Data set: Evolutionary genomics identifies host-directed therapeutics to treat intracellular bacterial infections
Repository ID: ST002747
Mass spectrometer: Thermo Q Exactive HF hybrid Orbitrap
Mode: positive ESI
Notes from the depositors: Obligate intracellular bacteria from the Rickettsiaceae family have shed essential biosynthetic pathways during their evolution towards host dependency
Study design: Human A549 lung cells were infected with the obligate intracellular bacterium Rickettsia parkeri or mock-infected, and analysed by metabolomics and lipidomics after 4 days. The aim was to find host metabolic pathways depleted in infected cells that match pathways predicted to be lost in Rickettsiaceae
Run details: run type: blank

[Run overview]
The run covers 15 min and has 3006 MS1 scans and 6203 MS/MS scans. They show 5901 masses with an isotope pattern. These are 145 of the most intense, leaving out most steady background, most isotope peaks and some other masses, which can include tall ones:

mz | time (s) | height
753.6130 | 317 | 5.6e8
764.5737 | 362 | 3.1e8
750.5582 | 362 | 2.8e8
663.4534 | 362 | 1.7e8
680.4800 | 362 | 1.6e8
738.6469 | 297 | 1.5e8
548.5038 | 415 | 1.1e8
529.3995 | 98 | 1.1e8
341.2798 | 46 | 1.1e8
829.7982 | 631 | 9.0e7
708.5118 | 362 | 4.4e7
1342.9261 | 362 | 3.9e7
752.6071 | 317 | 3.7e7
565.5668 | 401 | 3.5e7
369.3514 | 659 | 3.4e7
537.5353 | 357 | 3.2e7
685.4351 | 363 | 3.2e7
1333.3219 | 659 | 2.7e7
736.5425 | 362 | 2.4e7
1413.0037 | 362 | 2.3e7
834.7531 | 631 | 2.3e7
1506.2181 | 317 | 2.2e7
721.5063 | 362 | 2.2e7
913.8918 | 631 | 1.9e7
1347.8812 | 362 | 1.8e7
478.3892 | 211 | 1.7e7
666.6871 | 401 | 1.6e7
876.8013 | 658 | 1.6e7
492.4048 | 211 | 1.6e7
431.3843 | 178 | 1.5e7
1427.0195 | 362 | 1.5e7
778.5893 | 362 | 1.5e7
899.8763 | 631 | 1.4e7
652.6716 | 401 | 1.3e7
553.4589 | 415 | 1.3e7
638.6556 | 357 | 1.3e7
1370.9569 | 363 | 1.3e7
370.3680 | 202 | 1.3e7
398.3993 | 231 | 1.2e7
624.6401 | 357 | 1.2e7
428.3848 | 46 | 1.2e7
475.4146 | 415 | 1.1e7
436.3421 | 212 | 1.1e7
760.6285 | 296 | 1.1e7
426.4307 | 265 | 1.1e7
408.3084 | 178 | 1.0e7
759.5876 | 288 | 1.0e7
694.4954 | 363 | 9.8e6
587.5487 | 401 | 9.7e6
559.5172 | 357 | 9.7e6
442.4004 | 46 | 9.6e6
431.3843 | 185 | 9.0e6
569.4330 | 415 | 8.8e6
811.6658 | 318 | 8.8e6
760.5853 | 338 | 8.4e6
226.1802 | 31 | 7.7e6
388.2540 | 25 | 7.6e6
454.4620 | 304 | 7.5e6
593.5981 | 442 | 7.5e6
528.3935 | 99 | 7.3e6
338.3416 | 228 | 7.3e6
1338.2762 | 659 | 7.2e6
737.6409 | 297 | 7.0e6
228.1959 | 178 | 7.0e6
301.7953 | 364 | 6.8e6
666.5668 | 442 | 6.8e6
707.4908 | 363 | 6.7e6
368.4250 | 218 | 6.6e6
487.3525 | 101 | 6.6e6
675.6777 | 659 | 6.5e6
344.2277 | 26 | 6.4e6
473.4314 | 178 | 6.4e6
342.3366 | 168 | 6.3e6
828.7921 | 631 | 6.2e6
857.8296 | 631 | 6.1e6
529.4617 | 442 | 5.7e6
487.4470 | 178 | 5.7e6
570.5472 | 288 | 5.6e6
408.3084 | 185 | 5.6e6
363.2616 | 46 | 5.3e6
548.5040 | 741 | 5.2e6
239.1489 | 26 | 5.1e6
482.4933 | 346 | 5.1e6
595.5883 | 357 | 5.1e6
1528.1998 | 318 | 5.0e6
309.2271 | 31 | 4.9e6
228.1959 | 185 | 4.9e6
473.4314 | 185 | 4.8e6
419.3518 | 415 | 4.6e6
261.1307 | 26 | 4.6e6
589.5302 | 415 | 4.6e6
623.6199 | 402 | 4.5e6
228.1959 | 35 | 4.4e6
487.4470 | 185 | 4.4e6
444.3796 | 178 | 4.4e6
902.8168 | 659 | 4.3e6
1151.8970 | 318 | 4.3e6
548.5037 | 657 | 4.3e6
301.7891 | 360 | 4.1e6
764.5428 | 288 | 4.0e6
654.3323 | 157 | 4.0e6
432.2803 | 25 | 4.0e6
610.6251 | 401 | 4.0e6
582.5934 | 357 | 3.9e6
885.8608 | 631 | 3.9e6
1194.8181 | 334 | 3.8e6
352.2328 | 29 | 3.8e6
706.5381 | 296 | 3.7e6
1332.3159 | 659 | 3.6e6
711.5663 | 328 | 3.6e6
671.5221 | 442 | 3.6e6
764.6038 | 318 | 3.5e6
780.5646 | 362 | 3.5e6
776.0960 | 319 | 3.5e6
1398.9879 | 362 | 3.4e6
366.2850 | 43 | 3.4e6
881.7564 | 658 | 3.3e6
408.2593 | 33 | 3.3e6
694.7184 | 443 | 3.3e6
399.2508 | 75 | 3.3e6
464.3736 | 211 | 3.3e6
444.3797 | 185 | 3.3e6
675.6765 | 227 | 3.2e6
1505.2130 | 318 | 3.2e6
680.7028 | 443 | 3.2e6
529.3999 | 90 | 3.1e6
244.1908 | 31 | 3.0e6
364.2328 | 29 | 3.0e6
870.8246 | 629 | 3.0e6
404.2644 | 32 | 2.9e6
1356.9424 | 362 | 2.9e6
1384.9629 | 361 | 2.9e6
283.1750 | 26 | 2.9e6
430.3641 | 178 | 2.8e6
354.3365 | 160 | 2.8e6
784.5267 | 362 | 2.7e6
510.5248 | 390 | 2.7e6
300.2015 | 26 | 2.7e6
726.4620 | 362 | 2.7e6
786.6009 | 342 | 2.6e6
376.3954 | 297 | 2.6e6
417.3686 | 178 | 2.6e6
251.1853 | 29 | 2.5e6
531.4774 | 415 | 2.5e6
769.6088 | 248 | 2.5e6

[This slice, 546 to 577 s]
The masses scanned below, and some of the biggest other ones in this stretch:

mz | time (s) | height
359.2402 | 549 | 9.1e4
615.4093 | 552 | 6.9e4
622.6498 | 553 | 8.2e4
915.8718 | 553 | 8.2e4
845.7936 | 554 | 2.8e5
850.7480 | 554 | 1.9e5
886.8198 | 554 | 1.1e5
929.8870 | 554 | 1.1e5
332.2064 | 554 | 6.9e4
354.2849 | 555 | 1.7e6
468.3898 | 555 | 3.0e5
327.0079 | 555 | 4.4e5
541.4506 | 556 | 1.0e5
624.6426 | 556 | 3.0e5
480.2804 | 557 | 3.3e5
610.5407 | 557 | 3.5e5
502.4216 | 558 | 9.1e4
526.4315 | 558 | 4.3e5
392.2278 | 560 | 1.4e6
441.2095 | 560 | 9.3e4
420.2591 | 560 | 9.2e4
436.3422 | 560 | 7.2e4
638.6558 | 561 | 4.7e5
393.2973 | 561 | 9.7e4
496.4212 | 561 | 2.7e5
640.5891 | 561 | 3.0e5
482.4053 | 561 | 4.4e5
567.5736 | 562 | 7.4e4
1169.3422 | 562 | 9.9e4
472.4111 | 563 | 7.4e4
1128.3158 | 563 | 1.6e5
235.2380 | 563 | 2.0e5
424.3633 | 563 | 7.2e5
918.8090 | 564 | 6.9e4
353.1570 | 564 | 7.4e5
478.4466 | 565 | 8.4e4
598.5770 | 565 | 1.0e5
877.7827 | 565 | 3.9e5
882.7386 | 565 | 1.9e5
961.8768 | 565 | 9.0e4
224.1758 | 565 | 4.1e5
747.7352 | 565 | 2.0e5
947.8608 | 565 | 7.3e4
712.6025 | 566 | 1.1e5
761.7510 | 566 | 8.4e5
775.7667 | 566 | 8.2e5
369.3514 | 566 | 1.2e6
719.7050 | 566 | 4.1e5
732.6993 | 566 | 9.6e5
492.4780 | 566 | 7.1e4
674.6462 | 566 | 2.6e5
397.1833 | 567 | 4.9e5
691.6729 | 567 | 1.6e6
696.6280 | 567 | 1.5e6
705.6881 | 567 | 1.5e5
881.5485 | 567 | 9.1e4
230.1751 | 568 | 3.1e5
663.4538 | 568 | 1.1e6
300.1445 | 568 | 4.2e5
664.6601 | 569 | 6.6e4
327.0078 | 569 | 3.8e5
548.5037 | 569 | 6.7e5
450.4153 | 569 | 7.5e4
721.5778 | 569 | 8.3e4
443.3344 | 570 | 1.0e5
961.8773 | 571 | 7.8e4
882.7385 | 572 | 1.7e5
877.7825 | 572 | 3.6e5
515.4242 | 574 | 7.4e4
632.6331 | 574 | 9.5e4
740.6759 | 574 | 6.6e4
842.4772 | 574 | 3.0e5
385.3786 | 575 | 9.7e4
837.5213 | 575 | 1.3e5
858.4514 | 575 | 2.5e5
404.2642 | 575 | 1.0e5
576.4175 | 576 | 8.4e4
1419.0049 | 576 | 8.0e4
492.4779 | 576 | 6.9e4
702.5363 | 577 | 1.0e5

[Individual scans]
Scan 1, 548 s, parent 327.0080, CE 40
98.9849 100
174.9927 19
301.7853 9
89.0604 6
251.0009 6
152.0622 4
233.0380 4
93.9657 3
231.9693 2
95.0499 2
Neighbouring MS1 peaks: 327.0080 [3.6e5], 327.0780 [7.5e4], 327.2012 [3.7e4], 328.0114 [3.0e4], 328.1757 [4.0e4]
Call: Tentative composition C9H19Cl3O4P+.

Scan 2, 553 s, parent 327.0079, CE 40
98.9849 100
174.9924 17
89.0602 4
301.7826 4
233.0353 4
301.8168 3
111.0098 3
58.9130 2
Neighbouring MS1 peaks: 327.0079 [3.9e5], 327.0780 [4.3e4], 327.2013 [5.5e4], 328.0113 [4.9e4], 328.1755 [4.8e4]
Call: Tentative composition C9H19Cl3O4P+.
Peak formulas, by exact mass:
  174.9924: C3H9ClO4P+

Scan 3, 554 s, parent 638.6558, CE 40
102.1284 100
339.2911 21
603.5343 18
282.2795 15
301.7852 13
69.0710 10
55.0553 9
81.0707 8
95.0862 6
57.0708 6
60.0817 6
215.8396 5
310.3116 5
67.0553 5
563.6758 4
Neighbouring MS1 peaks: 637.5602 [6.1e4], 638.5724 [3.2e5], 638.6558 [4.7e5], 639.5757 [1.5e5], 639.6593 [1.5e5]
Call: By mass alone: 102.1284 C6H16N+, 95.0862 C7H11+, 81.0707 C6H9+. Tentative formulas, best first: C40H84N3O2+ 0.20. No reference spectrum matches.

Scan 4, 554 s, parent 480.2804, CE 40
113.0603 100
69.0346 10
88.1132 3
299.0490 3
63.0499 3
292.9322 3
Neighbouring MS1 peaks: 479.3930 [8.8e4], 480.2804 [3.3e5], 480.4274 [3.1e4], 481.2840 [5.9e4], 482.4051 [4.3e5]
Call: Tentatively C=C(C)C(=O)OCCOCCOCCOCCOCCOCCOCCOC(=O)C(=C)C (C22H38O10, [M+NH4]+). Likely class: Carboxylic acids and derivatives.
Chance of each structure for C22H38O10 [M+NH4]+:
  C=C(C)C(=O)OCCOCCOCCOCCOCCOCCOCCOC(=O)C(=C)C: 0.55
  not listed: 0.45
Peak formulas, by exact mass:
  69.0346: C4H5O+
  113.0603: C6H9O2+

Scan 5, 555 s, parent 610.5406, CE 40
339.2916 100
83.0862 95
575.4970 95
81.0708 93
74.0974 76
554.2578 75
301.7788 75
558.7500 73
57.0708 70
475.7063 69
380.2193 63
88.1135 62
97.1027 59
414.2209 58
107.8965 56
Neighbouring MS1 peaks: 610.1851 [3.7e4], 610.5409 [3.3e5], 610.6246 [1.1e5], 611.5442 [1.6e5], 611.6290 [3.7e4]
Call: Tentative composition C37H72NO5+.

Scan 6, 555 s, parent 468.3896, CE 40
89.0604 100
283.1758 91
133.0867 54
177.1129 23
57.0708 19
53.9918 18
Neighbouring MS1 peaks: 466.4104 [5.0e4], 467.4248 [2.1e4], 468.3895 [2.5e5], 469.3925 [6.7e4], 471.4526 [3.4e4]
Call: Likely formula C24H50O7 ([M+NH4]+, ion C24H54NO7+). Likely class: Organooxygen compounds.
Chance of each structure for C24H50O7 [M+NH4]+:
  Hexaethylene glycol monododecyl ether, CCCCCCCCCCCCOCCOCCOCCOCCOCCOCCO: 0.09
  CCCCCCCCCCC(C)OCCOCCOCCOCCOCCOCCO (in silico): 0.05
  CCCCCCCC(CCCC)OCCOCCOCCOCCOCCOCCO: 0.04
  not listed: 0.82
Peak formulas, by exact mass:
  57.0708: C4H9+

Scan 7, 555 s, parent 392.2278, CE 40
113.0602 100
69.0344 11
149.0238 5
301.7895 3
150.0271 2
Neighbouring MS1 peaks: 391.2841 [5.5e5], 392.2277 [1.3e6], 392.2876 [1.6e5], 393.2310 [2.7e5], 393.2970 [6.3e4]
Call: Tentatively C=C(C)C(=O)OCCOCCOCCOCCOCCOC(=O)C(=C)C or a related isomer (C18H30O8, [M+NH4]+).
Chance of each structure for C18H30O8 [M+NH4]+:
  C=C(C)C(=O)OCCOCCOCCOCCOCCOC(=O)C(=C)C: 0.37
  not listed: 0.63
Peak formulas, by exact mass:
  69.0344: C4H5O+
  113.0602: C6H9O2+
  149.0238: C8H5O3+

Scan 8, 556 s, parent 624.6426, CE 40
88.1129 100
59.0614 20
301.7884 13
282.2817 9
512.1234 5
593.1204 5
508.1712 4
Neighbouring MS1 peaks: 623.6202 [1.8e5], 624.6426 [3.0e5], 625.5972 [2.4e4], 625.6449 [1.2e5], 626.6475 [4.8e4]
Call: By mass alone: 88.1129 C5H14N+. Tentative formulas, best first: C44H82N+ 0.14. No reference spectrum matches.

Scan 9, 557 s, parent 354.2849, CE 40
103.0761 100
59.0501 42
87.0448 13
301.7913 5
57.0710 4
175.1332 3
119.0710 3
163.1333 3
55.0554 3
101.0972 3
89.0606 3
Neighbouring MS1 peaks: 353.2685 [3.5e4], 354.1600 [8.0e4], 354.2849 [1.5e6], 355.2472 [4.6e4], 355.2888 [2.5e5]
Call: Likely formula C17H36O6 ([M+NH4]+, ion C17H40NO6+).
Chance of each structure for C17H36O6 [M+NH4]+:
  CCCCOCCOCCOCOCCOCCOCCCC: 0.38
  not listed: 0.62
Peak formulas, by exact mass:
  57.0710: C4H9+
  59.0501: C3H7O+
  87.0448: C4H7O2+
  103.0761: C5H11O2+

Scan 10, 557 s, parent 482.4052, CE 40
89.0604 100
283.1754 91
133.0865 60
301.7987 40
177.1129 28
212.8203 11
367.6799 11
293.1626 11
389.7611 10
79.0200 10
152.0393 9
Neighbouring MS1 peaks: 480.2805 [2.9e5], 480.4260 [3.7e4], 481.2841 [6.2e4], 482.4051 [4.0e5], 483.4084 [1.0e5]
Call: Tentative composition C25H56NO7+. This spectrum alone may not be enough to confirm it.
Chance of each structure for C25H52O7 [M+NH4]+:
  CCCCCCCCCCCCCOCCOCCOCCOCCOCCOCCO: 0.18
  CCCCCCCCCCCC(C)OCCOCCOCCOCCOCCOCCO (in silico): 0.04
  not listed: 0.78

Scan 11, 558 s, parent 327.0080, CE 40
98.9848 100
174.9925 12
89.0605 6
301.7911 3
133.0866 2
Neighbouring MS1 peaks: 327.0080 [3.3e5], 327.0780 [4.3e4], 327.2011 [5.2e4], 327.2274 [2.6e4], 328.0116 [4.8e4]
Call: Ion formula C9H19Cl3O4P+; adduct and structure open.
Chance of each structure for C9H18Cl3O4P [M+H]+:
  Tris(1-chloro-2-propyl)phosphate, CC(CCl)OP(=O)(OC(C)CCl)OC(C)CCl: 0.28
  bis(1-chloropropan-2-yl) 2-chloropropyl phosphate, CC(Cl)COP(=O)(OC(C)CCl)OC(C)CCl: 0.05
  Tris(2-chloropropyl) phosphate, CC(Cl)COP(=O)(OCC(C)Cl)OCC(C)Cl: 0.04
  not listed: 0.63

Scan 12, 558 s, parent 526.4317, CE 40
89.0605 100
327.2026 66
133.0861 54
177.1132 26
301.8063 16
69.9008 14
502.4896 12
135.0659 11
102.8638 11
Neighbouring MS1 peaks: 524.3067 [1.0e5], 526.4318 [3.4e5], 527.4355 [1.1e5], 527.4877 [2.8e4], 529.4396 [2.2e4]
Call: Likely formula C27H56O8 ([M+NH4]+, ion C27H60NO8+). Likely class: Organooxygen compounds.
Chance of each structure for C27H56O8 [M+NH4]+:
  CCCCCCCCCCCCCOCCOCCOCCOCCOCCOCCOCCO: 0.19
  CCCCCCCCCCCC(C)OCCOCCOCCOCCOCCOCCOCCO (in silico): 0.10
  not listed: 0.71
Peak formulas, by exact mass:
  135.0659: C5H11O4+
  327.2026: C14H31O8+

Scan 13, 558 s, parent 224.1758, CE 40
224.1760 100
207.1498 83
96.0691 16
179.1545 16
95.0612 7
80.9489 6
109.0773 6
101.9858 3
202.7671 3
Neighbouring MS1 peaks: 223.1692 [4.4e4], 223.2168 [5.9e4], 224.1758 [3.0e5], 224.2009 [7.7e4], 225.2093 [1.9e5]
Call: Ion formula C12H22N3O+; adduct and structure open.
Peak formulas, by exact mass:
  95.0612: C5H7N2+
  109.0773: C6H9N2+
  179.1545: C11H19N2+ loss of CH3NO
  207.1498: C12H19N2O+ loss of NH3
  224.1760: C12H22N3O+ (precursor)

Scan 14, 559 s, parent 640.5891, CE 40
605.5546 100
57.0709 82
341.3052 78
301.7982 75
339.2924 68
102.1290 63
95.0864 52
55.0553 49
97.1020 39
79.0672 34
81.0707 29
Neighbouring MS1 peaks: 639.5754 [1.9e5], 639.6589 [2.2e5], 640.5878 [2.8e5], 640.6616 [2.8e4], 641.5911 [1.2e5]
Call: Ion formula C39H78NO5+; adduct and structure open.
Peak formulas, by exact mass:
  55.0553: C4H7+
  57.0709: C4H9+
  81.0707: C6H9+
  95.0864: C7H11+
  97.1020: C7H13+
  339.2924: C21H39O3+
  605.5546: C39H73O4+ loss of H2O + NH3

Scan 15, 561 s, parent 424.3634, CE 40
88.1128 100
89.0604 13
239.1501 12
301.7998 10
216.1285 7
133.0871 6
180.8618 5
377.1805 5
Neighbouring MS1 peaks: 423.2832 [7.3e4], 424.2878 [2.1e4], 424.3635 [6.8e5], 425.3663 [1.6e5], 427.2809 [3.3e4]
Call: Ion formula C22H50NO6+; adduct and structure open.
Peak formulas, by exact mass:
  239.1501: C10H23O6+

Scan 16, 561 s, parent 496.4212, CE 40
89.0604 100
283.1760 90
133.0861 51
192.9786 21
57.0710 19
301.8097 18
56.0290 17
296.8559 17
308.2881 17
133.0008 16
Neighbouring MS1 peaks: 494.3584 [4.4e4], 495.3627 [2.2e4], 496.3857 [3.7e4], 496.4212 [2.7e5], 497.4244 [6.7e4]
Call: Likely formula C26H54O7 ([M+NH4]+, ion C26H58NO7+).
Chance of each structure for C26H54O7 [M+NH4]+:
  3,6,9,12,15,18-Hexaoxadotriacontan-1-ol, CCCCCCCCCCCCCCOCCOCCOCCOCCOCCOCCO: 0.20
  not listed: 0.80
Peak formulas, by exact mass:
  57.0710: C4H9+
  283.1760: C12H27O7+

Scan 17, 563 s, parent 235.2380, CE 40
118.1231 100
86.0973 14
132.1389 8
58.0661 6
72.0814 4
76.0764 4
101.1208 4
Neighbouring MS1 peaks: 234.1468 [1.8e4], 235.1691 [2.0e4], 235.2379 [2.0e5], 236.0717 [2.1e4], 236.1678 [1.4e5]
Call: Tentative composition C12H31N2O2+.
Peak formulas, by exact mass:
  58.0661: C3H8N+
  86.0973: C5H12N+
  118.1231: C6H16NO+
  132.1389: C7H18NO+

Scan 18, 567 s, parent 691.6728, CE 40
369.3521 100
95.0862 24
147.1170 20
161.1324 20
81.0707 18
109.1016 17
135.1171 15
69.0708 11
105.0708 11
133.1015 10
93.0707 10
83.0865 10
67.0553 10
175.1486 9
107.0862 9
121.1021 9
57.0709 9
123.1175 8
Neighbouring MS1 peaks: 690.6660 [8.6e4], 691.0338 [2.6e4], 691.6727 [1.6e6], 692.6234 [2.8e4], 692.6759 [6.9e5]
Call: By mass alone: 133.1015 C10H13+, 123.1175 C9H15+, 121.1021 C9H13+, 109.1016 C8H13+, 107.0862 C8H11+, 105.0708 C8H9+, 95.0862 C7H11+, 93.0707 C7H9+, 81.0707 C6H9+, 69.0708 C5H9+. Formula: undetermined. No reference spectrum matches.

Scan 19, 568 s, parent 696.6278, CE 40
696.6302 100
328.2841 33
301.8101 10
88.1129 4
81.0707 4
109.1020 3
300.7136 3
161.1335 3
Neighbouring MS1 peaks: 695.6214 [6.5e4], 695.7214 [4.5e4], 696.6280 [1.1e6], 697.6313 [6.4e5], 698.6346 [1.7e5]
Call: By mass alone: 161.1335 C12H17+, 109.1020 C8H13+, 88.1129 C5H14N+, 81.0707 C6H9+. Formula: undetermined. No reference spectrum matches.

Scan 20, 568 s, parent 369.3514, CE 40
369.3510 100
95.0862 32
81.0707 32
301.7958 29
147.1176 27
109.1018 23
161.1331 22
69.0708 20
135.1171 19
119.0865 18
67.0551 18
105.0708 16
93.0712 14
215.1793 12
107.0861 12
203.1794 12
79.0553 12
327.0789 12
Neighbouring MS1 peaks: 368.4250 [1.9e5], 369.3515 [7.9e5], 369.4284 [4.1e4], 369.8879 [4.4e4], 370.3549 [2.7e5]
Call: By mass alone: 161.1331 C12H17+, 147.1176 C11H15+, 119.0865 C9H11+, 109.1018 C8H13+, 107.0861 C8H11+, 105.0708 C8H9+, 95.0862 C7H11+, 81.0707 C6H9+, 67.0551 C5H7+. Formula: undetermined. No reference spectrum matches.

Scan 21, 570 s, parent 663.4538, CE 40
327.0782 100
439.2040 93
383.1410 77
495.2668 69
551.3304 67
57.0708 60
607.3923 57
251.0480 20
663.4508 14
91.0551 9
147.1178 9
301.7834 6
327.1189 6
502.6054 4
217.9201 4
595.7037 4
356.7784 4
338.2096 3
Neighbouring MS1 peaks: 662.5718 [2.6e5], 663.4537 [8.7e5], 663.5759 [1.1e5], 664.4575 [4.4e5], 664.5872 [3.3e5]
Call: By mass alone: 147.1178 C11H15+, 91.0551 C7H7+. Formula: undetermined. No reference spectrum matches.

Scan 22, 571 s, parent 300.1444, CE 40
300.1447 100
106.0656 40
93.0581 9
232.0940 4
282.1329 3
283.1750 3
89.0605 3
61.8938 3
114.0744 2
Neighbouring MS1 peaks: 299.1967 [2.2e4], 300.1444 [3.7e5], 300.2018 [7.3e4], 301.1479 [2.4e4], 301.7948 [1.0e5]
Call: Tentative formulas, best first: C14H22NO6+ 0.89. Top candidate: [M+H]+ of C14H21NO6. Under C14H22NO6+: fragment formulas: 106.0656 C7H8N+, 89.0605 C4H9O2+. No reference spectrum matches.

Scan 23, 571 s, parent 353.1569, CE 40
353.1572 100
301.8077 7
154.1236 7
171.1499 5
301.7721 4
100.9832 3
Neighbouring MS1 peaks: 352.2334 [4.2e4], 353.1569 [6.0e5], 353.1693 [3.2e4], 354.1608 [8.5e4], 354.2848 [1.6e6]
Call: Ion formula C16H26NaO7+; adduct and structure open. Another ion of the same compound would help confirm this.

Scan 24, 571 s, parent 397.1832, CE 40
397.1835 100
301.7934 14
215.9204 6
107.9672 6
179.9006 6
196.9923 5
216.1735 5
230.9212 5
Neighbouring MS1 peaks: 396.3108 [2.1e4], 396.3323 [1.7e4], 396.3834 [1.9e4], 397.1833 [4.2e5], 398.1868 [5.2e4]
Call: Ion formula C18H30NaO8+; adduct and structure open. Another ion of the same compound would help confirm this.

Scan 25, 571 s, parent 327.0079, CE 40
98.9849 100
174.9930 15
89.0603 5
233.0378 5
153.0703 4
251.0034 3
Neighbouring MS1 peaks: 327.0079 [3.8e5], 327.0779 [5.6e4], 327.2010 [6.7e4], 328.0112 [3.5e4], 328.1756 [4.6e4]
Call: Tentative composition C9H19Cl3O4P+.

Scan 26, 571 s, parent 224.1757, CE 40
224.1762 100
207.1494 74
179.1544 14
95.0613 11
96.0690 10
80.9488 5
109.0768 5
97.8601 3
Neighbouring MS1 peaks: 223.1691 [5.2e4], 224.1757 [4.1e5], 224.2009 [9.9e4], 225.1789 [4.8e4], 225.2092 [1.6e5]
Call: Tentative composition C12H22N3O+. This spectrum alone may not be enough to confirm it.

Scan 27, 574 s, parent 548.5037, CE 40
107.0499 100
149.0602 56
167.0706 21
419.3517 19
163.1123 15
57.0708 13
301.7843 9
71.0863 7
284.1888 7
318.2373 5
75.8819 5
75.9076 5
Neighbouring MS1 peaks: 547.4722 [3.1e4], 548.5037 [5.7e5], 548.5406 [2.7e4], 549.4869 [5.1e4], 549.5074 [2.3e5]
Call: Likely Irganox 1076, CCCCCCCCCCCCCCCCCCOC(=O)CCc1cc(C(C)(C)C)c(O)c(C(C)(C)C)c1 or a close isomer (C35H62O3, [M+NH4]+).
Peak formulas, by exact mass:
  57.0708: C4H9+
  71.0863: C5H11+
  107.0499: C7H7O+
  149.0602: C9H9O2+
  163.1123: C11H15O+
  167.0706: C9H11O3+

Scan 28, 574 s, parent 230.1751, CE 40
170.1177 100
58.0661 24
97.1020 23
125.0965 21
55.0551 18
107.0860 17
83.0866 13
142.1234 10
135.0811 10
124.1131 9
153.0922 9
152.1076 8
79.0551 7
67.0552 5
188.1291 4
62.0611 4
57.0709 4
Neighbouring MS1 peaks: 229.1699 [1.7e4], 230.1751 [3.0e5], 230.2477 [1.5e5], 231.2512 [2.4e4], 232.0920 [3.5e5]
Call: Likely formula C12H23NO3 ([M+H]+, ion C12H24NO3+).
Peak formulas, by exact mass:
  55.0551: C4H7+
  58.0661: C3H8N+
  67.0552: C5H7+
  79.0551: C6H7+
  83.0866: C6H11+
  97.1020: C7H13+
  107.0860: C8H11+
  124.1131: C8H14N+
  125.0965: C8H13O+
  135.0811: C9H11O+
  142.1234: C8H16NO+ loss of C4H8O2
  152.1076: C9H14NO+
  153.0922: C9H13O2+
  170.1177: C9H16NO2+ loss of C3H8O
  188.1291: C9H18NO3+ loss of C3H6

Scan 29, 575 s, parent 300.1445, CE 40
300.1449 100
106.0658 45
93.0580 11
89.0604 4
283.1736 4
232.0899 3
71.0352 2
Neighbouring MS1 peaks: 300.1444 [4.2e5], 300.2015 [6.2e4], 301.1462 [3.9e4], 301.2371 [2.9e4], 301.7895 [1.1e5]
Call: Tentative formulas, best first: C14H22NO6+ 0.57. Under C14H22NO6+: fragments: 106.0658 C7H8N+, 89.0604 C4H9O2+. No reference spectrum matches.

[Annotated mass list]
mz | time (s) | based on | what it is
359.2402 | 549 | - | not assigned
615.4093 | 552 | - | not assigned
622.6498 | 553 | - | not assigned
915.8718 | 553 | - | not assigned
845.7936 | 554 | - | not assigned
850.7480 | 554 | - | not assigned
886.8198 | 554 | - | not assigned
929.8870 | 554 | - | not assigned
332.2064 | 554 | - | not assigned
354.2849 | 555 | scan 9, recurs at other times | probably C17H36O6 [M+NH4]+ (perhaps background, or a peak's tail)
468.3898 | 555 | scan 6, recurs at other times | probably C24H50O7 [M+NH4]+ (perhaps background, or a peak's tail)
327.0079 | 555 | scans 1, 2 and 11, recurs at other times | tentatively C9H19Cl3O4P+ (perhaps background, or a peak's tail)
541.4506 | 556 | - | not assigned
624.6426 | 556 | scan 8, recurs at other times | not assigned (perhaps background, or a peak's tail)
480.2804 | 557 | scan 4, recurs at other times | tentatively C=C(C)C(=O)OCCOCCOCCOCCOCCOCCOCCOC(=O)C(=C)C, C22H38O10 [M+NH4]+, usually a lab contaminant (perhaps background, or a peak's tail)
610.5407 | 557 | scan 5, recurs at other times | tentatively C37H72NO5+ (perhaps background, or a peak's tail)
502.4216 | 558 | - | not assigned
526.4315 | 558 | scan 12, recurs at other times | probably C27H56O8 [M+NH4]+ (perhaps background, or a peak's tail)
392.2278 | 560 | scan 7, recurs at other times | tentatively C=C(C)C(=O)OCCOCCOCCOCCOCCOC(=O)C(=C)C or an isomer, C18H30O8 [M+NH4]+, usually a lab contaminant (perhaps background, or a peak's tail)
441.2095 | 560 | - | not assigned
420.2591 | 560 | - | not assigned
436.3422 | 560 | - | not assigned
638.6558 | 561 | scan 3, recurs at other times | not assigned (perhaps background, or a peak's tail)
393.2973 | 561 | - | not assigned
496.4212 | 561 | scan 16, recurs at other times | probably C26H54O7 [M+NH4]+ (perhaps background, or a peak's tail)
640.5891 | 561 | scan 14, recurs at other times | C39H78NO5+ (perhaps background, or a peak's tail)
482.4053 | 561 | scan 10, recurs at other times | tentatively C25H56NO7+ (perhaps background, or a peak's tail)
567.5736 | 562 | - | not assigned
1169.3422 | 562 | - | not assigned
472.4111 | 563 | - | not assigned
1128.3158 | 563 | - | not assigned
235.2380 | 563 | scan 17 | tentatively C12H31N2O2+
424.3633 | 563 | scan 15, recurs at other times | C22H50NO6+ (perhaps background, or a peak's tail)
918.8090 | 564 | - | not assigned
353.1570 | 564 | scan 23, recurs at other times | probably C16H26NaO7+ (perhaps background, or a peak's tail)
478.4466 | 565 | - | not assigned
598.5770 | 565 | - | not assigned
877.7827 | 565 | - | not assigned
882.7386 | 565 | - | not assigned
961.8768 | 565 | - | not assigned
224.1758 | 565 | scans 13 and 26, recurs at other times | C12H22N3O+ (perhaps background, or a peak's tail)
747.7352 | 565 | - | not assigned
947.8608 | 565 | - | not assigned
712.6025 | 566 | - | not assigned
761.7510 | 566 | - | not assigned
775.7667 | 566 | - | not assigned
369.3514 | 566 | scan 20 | not assigned
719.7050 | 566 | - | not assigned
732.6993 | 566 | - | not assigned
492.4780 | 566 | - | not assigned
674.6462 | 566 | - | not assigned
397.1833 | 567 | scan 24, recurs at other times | probably C18H30NaO8+ (perhaps background, or a peak's tail)
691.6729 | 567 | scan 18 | not assigned
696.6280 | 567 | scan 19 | not assigned
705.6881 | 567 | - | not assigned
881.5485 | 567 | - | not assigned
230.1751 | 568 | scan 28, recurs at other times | probably C12H23NO3 [M+H]+ (perhaps background, or a peak's tail)
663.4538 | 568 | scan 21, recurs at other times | not assigned (perhaps background, or a peak's tail)
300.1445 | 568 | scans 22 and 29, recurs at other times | not assigned (perhaps background, or a peak's tail)
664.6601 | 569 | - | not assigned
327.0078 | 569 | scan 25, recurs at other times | tentatively C9H19Cl3O4P+ (perhaps background, or a peak's tail)
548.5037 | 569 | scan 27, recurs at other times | likely Irganox 1076 or an isomer, C35H62O3 [M+NH4]+, usually a lab contaminant (perhaps background, or a peak's tail)
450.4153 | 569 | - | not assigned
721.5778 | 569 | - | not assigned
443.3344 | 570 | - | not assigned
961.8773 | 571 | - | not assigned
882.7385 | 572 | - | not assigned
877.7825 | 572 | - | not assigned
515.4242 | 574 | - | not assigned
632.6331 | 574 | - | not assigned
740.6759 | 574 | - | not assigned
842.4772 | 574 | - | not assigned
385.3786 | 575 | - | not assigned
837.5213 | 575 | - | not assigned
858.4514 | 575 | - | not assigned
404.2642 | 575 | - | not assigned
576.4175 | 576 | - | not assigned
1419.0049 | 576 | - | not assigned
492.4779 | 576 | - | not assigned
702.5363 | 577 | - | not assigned